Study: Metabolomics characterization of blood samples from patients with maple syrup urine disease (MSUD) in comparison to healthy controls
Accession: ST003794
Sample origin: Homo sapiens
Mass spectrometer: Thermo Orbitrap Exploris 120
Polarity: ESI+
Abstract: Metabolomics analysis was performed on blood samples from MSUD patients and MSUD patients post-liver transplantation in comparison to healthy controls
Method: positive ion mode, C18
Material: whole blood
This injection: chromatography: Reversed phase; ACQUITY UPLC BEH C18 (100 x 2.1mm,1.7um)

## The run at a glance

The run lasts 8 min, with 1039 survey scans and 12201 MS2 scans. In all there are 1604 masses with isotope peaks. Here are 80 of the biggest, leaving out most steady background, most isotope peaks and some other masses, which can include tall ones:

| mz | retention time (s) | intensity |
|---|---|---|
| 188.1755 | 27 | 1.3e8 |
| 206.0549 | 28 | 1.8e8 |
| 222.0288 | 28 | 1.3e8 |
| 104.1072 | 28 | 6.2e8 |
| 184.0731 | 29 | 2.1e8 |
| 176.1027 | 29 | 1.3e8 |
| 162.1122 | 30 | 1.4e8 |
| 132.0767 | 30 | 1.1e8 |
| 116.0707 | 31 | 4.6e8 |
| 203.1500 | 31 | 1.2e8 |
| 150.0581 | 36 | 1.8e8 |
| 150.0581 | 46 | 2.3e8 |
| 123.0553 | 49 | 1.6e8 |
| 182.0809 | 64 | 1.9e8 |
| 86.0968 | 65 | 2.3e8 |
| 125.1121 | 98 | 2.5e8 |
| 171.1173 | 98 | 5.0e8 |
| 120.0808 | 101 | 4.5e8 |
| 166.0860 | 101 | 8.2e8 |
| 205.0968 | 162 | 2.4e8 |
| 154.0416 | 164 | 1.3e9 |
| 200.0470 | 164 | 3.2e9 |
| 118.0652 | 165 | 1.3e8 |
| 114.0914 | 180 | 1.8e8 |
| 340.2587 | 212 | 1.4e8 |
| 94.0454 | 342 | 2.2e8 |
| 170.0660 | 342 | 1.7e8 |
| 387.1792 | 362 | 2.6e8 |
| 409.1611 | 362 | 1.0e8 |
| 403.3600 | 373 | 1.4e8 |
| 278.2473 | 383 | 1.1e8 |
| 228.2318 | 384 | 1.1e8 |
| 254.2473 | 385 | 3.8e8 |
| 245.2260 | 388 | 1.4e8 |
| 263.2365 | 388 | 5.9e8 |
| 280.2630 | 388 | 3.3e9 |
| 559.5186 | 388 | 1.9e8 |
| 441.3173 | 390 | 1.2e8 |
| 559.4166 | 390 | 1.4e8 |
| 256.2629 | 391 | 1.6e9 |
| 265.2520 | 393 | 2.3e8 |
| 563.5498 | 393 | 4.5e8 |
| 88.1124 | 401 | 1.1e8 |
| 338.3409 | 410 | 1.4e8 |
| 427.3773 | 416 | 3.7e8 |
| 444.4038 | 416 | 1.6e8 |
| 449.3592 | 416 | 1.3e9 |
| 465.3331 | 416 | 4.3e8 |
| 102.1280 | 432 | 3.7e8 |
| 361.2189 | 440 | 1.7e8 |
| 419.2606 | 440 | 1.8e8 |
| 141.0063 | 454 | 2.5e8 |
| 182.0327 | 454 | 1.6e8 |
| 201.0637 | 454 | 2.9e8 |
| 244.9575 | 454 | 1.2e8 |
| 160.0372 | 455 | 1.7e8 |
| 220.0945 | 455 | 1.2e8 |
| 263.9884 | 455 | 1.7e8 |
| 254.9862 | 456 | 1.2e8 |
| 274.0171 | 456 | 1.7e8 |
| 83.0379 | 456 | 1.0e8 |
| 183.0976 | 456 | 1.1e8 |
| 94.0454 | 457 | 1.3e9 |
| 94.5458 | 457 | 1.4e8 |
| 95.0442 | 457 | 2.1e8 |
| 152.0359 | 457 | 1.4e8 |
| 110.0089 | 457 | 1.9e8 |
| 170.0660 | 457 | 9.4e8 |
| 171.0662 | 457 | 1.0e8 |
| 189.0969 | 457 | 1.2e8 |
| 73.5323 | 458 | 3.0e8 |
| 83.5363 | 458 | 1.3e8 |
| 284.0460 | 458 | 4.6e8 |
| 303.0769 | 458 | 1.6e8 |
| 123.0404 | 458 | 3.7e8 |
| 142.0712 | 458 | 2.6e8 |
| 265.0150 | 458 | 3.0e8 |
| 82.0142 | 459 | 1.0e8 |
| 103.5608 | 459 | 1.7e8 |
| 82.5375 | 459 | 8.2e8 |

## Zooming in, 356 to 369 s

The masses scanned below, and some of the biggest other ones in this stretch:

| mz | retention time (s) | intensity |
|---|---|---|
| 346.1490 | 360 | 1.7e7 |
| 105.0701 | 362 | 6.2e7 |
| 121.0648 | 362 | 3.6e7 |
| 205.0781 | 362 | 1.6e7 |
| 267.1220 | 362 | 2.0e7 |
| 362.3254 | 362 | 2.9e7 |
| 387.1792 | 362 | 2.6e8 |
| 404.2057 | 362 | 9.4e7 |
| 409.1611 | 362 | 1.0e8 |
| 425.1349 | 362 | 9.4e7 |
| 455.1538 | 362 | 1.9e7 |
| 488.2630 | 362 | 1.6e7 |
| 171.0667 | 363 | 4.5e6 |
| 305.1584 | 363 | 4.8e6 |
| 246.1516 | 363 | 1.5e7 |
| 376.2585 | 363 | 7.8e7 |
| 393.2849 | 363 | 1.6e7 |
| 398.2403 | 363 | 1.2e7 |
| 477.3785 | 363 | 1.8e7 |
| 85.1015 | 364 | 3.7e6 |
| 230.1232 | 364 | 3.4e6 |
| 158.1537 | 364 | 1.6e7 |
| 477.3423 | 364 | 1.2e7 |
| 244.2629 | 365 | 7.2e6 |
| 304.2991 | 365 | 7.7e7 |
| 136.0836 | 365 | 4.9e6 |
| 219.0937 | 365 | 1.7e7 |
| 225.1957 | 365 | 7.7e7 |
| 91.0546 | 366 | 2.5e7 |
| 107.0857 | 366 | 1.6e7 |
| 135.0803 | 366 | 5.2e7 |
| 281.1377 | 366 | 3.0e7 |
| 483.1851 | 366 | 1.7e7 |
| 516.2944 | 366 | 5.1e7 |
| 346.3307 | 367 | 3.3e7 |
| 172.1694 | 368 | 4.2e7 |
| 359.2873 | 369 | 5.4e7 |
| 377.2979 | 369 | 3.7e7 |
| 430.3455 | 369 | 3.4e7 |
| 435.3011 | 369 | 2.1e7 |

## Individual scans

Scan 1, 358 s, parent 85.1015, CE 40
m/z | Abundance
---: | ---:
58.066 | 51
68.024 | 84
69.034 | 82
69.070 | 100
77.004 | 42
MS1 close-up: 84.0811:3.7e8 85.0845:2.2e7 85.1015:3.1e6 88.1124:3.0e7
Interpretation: Ion formula probably C6H13+. The spectrum may be mixed.

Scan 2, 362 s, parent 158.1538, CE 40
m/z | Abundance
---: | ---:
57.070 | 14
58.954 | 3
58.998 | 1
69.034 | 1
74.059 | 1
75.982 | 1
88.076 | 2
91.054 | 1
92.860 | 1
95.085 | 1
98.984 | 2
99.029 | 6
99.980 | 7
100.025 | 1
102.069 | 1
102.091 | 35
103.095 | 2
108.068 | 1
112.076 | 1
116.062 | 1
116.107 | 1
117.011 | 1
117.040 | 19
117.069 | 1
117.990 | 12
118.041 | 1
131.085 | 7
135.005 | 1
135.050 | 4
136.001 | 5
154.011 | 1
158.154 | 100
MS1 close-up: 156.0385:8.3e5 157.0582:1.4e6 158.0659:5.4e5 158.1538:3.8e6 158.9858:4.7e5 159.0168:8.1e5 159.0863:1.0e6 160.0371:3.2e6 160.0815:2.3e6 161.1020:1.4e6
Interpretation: Ion formula probably C9H20NO+.

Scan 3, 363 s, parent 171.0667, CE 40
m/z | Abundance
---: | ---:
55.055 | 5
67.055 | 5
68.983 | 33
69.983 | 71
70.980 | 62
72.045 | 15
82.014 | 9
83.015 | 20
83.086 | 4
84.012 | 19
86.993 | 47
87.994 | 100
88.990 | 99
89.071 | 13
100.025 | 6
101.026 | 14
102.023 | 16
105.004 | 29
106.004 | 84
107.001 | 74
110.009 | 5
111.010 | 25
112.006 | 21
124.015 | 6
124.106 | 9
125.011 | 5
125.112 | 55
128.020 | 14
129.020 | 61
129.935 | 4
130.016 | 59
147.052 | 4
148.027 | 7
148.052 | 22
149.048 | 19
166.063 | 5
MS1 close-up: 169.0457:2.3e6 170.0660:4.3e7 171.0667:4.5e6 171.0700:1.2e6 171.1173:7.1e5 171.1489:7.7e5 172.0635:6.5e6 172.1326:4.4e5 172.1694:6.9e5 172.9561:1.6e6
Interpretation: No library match. No formula scored well. Mass differences fit C3H6 to 129.020.

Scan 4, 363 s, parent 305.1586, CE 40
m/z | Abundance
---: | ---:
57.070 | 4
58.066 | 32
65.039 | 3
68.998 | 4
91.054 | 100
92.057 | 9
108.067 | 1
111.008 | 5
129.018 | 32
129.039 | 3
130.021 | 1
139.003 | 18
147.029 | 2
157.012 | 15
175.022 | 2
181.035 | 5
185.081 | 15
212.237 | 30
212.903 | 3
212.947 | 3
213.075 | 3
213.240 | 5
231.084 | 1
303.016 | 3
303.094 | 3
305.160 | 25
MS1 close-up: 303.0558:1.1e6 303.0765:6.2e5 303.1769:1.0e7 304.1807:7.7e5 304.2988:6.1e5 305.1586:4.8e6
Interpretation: Ion formula probably C14H25O7+. Another ion of the same compound would help confirm this.
Peak formulas, by exact mass:
68.998: C3HO2+
91.054: C7H7+
111.008: C5H3O3+
129.018: C5H5O4+
157.012: C6H5O5+
181.035: C5H9O7+
185.081: C9H13O4+
305.160: precursor

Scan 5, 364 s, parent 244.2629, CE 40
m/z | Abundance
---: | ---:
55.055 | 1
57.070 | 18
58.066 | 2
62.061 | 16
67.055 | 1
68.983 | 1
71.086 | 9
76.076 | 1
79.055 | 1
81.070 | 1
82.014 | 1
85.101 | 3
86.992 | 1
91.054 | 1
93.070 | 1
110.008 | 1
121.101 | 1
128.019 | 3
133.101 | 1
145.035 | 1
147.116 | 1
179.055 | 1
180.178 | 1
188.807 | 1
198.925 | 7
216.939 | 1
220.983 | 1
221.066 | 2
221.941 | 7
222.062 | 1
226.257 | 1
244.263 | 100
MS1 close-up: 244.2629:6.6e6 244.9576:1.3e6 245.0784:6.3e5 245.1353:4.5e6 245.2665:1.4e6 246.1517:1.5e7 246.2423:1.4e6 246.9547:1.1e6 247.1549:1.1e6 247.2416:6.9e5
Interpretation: Ion C15H34NO+, likely [M+H]+ of C15H33NO; structure open.
Candidates for C15H33NO [M+H]+, with the chance of each:
2-(tridecan-2-ylamino)ethanol, CCCCCCCCCCCC(C)NCCO 0.14
something else 0.86
Peak formulas, by exact mass:
55.055: C4H7+
57.070: C4H9+
58.066: C3H8N+
62.061: C2H8NO+
67.055: C5H7+
71.086: C5H11+
76.076: C3H10NO+
81.070: C6H9+
85.101: C6H13+
244.263: precursor

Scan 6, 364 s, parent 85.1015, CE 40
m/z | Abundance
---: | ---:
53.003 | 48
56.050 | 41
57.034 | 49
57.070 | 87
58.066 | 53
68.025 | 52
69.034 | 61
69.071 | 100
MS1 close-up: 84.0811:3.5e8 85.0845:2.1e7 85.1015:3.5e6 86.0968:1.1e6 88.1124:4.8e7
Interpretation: Ion formula probably C6H13+. The spectrum may be mixed.

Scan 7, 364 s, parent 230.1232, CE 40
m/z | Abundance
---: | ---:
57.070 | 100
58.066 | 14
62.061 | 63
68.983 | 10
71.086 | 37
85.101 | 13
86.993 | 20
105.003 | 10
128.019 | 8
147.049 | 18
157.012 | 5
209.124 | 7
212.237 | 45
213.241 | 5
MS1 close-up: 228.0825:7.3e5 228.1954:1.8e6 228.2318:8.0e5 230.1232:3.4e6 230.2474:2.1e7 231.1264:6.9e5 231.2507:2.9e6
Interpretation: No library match. No formula scored well. Fragments with one fitting formula: 71.086 C5H11+, 62.061 C2H8NO+, 58.066 C3H8N+, 57.070 C4H9+. The spectrum may be mixed.

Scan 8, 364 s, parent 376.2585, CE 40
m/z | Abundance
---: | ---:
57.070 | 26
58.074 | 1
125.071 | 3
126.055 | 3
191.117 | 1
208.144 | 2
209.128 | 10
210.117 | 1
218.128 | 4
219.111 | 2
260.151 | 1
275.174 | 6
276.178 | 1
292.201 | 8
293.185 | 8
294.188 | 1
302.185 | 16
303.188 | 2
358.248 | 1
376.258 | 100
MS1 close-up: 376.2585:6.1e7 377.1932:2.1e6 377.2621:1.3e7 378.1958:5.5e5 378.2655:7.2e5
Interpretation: Likely CC(C)(C)C(=O)Nc1cc(NC(=O)C(C)(C)C)cc(NC(=O)C(C)(C)C)c1 (C21H33N3O3, [M+H]+). Likely class: Benzene and substituted derivatives.
Candidates for C21H33N3O3 [M+H]+, with the chance of each:
CC(C)(C)C(=O)Nc1cc(NC(=O)C(C)(C)C)cc(NC(=O)C(C)(C)C)c1 0.75
something else 0.25
Peak formulas, by exact mass:
57.070: C4H9+ (*C(C)(C)C)
125.071: C6H9N2O+
126.055: C6H8NO2+
191.117: C11H15N2O+
208.144: C11H18N3O+
209.128: C11H17N2O2+
293.185: C16H25N2O3+
358.248: C21H32N3O2+
376.258: precursor

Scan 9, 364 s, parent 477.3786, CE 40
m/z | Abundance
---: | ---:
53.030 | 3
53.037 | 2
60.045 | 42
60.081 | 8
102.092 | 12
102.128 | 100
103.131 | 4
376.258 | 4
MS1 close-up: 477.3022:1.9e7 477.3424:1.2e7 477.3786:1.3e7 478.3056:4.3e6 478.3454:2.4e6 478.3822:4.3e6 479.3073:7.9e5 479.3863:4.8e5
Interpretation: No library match. Tentative formulas, best first: C27H49N4O3+ 0.62. Top candidate: [M+H]+ of C27H48N4O3. Under C27H49N4O3+: peaks explained: 102.128 C6H16N+, 60.081 C3H10N+, 60.045 C2H6NO+. The spectrum may be mixed.

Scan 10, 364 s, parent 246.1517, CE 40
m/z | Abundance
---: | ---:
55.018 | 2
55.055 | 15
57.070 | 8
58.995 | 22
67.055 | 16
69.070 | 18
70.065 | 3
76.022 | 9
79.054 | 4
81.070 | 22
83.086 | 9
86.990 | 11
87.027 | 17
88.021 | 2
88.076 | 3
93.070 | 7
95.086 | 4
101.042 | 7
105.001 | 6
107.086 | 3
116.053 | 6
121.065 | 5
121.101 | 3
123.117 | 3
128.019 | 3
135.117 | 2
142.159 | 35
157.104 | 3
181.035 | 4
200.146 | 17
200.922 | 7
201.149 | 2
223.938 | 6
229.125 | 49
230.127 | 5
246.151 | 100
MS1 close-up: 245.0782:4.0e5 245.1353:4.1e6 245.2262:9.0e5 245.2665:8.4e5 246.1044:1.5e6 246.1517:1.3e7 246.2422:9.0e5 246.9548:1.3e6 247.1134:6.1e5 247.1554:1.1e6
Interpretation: Ion formula C12H24NO2S+; adduct and structure open.
Peak formulas, by exact mass:
55.018: C3H3O+
55.055: C4H7+
57.070: C4H9+
58.995: C2H3S+
67.055: C5H7+
69.070: C5H9+
70.065: C4H8N+
76.022: C2H6NS+
79.054: C6H7+
81.070: C6H9+
83.086: C6H11+
86.990: C3H3OS+
87.027: C4H7S+
88.021: C3H6NS+
88.076: C4H10NO+
93.070: C7H9+
95.086: C7H11+
101.042: C5H9S+
105.001: C3H5O2S+
107.086: C8H11+
116.053: C5H10NS+
121.065: C8H9O+
121.101: C9H13+
123.117: C9H15+
135.117: C10H15+
142.159: C9H20N+
157.104: C9H17S+
200.146: C11H22NS+
246.151: precursor

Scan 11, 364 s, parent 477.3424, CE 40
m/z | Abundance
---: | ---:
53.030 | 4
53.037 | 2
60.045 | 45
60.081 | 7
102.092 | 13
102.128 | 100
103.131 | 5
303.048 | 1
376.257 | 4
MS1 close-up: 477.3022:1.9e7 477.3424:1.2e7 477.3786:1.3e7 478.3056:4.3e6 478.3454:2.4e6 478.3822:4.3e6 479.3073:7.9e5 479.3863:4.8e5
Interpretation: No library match. Tentative formulas, best first: C26H45N4O4+ 0.19. Fragments with one fitting formula: 102.128 C6H16N+, 60.081 C3H10N+, 60.045 C2H6NO+. The spectrum may be mixed.

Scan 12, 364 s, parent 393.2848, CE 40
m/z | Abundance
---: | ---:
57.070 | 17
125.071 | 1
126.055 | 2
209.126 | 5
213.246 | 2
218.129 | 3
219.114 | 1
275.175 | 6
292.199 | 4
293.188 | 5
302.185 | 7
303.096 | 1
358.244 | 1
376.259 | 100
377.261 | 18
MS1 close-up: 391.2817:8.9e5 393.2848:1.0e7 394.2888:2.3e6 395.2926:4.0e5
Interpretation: Comes out with scan 8, and together they fit one molecule, C21H33N3O3, as [M+H]+ there and [M+NH4]+ here. [M+NH4]+ of C21H33N3O3; best candidate, uncertain: CC(C)(C)C(=O)Nc1cc(NC(=O)C(C)(C)C)cc(NC(=O)C(C)(C)C)c1.
Candidates for C21H33N3O3 [M+NH4]+, with the chance of each:
CC(C)(C)C(=O)Nc1cc(NC(=O)C(C)(C)C)cc(NC(=O)C(C)(C)C)c1 0.65
N-[3,5-bis(2-methylbutanoylamino)phenyl]-2-methylbutanamide, CCC(C)C(=O)Nc1cc(NC(=O)C(C)CC)cc(NC(=O)C(C)CC)c1 0.05
something else 0.30
Peak formulas, by exact mass:
57.070: C4H9+
275.175: C16H23N2O2+
376.259: C21H34N3O3+

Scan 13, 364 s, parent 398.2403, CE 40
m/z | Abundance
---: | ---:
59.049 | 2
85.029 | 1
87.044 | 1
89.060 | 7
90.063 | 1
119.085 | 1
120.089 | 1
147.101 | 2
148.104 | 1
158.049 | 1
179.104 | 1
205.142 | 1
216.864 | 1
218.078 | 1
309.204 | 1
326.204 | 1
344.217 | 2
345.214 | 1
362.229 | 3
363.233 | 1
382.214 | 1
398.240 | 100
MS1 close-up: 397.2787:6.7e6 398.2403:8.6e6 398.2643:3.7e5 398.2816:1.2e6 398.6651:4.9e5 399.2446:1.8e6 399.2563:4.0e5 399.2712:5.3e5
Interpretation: Comes out with scan 8, and the two masses fit one molecule, C21H33N3O3, as [M+H]+ there and [M+Na]+ here. [M+Na]+ of C21H33N3O3; best candidate, uncertain: CC(C)(C)C(=O)Nc1cc(NC(=O)C(C)(C)C)cc(NC(=O)C(C)(C)C)c1. Likely class: Benzene and substituted derivatives. Another ion of the same compound would help confirm this.
Peak formulas, by exact mass:
59.049: C3H7O+
85.029: C4H5O2+
87.044: C4H7O2+
119.085: C9H11+
147.101: C7H15O3+
179.104: C9H16NaO2+
218.078: C10H13NNaO3+
309.204: C16H27N3O3+•
398.240: precursor

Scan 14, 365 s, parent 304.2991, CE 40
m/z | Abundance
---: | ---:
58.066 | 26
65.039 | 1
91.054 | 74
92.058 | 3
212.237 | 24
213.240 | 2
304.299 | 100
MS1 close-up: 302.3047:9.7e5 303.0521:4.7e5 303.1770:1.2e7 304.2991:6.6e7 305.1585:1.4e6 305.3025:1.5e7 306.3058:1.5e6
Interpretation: Benzododecinium, CCCCCCCCCCCC[N+](C)(C)Cc1ccccc1 or a close isomer (C21H38N, [M]+).
Candidates for C21H38N [M]+, with the chance of each:
Benzododecinium, CCCCCCCCCCCC[N+](C)(C)Cc1ccccc1 0.48
something else 0.52
Peak formulas, by exact mass:
58.066: C3H8N+
91.054: C7H7+
212.237: C14H30N+
304.299: precursor

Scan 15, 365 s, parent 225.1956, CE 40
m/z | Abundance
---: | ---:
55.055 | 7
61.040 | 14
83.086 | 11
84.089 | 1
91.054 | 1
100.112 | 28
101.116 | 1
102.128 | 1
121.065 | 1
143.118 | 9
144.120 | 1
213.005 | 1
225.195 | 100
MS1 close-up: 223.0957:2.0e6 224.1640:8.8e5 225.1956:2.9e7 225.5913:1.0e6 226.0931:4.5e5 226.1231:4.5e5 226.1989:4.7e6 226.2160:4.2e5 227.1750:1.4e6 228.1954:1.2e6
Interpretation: Level 2: Dicyclohexylurea | C13H24N2O | [M+H]+ | O=C(NC1CCCCC1)NC1CCCCC1.
Peak formulas, by exact mass:
55.055: C4H7+
83.086: C6H11+ (*C1CCCCC1)
100.112: C6H14N+ (*NC1CCCCC1)
143.118: C7H15N2O+ (*NC(=O)NC1CCCCC1)
225.195: precursor

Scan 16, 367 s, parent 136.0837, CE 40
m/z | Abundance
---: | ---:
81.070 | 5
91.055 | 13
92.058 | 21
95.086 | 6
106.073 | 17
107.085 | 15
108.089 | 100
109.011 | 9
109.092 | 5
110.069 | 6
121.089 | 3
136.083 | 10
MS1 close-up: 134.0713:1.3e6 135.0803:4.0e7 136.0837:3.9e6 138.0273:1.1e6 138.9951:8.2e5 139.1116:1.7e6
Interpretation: Ion formula C9H11O+; adduct and structure open. What was isolated is the M+1 isotope of that ion.

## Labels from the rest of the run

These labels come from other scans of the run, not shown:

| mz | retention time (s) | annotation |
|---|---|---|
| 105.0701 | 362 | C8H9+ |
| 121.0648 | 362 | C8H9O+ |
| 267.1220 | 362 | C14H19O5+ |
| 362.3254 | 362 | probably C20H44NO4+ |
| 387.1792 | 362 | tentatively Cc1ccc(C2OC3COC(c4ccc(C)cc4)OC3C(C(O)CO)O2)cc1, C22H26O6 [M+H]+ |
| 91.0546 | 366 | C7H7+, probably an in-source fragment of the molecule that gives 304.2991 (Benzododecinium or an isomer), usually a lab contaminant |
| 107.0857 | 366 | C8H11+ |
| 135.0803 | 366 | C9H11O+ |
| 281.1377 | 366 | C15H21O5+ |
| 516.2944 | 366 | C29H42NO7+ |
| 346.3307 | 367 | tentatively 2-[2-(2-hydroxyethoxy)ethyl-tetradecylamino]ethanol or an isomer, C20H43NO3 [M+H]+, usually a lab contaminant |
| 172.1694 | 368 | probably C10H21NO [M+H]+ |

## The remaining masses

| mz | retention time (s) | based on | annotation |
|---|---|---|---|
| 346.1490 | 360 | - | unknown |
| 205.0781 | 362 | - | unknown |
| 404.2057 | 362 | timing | probably [M+NH4]+ of the molecule that gives 387.1792 (C22H26O6) |
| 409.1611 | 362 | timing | probably [M+Na]+ of the molecule that gives 387.1792 (C22H26O6) |
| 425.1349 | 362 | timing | probably [M+K]+ of the molecule that gives 387.1792 (C22H26O6) |
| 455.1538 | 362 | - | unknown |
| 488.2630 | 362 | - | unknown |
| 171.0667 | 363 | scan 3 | unknown |
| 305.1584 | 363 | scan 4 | tentatively C14H25O7+ |
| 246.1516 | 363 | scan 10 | C12H24NO2S+ |
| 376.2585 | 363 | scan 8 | likely CC(C)(C)C(=O)Nc1cc(NC(=O)C(C)(C)C)cc(NC(=O)C(C)(C)C)c1, C21H33N3O3 [M+H]+, usually a lab contaminant |
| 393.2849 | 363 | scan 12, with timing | probably [M+NH4]+ of the molecule that gives 376.2585 (C21H33N3O3), usually a lab contaminant |
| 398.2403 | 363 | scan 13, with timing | probably [M+Na]+ of the molecule that gives 376.2585 (C21H33N3O3), usually a lab contaminant |
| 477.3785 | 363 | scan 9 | unknown |
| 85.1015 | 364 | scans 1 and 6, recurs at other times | tentatively C6H13+ (the spectrum may be mixed) (perhaps background, or a peak's tail) |
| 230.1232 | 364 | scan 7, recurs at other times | unknown (perhaps background, or a peak's tail) |
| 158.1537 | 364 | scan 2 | tentatively C9H20NO+ |
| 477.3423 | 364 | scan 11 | unknown |
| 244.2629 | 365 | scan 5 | probably C15H33NO [M+H]+ |
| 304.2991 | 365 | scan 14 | Benzododecinium or an isomer, C21H38N [M]+, usually a lab contaminant |
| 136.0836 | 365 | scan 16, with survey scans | probably an isotope peak of 135.0803 |
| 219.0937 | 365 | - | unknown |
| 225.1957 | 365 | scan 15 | putatively Dicyclohexylurea, C13H24N2O [M+H]+, usually a lab contaminant |
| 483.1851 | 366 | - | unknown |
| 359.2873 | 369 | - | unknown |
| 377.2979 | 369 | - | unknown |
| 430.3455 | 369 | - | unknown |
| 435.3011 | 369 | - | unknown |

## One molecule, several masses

- At 362 s, 4 masses probably come from one molecule, tentatively Cc1ccc(C2OC3COC(c4ccc(C)cc4)OC3C(C(O)CO)O2)cc1 (C22H26O6): 387.1792 [M+H]+, 409.1611 [M+Na]+, 404.2057 [M+NH4]+ and 425.1349 [M+K]+.
- At 363 s, 3 masses probably come from one molecule, likely CC(C)(C)C(=O)Nc1cc(NC(=O)C(C)(C)C)cc(NC(=O)C(C)(C)C)c1 (C21H33N3O3), usually a lab contaminant: 376.2585 [M+H]+, 398.2403 [M+Na]+ and 393.2849 [M+NH4]+.
- At 365 s, 2 masses probably come from one molecule, Benzododecinium or an isomer (C21H38N), usually a lab contaminant: 304.2991 [M]+ and 91.0546 fragment.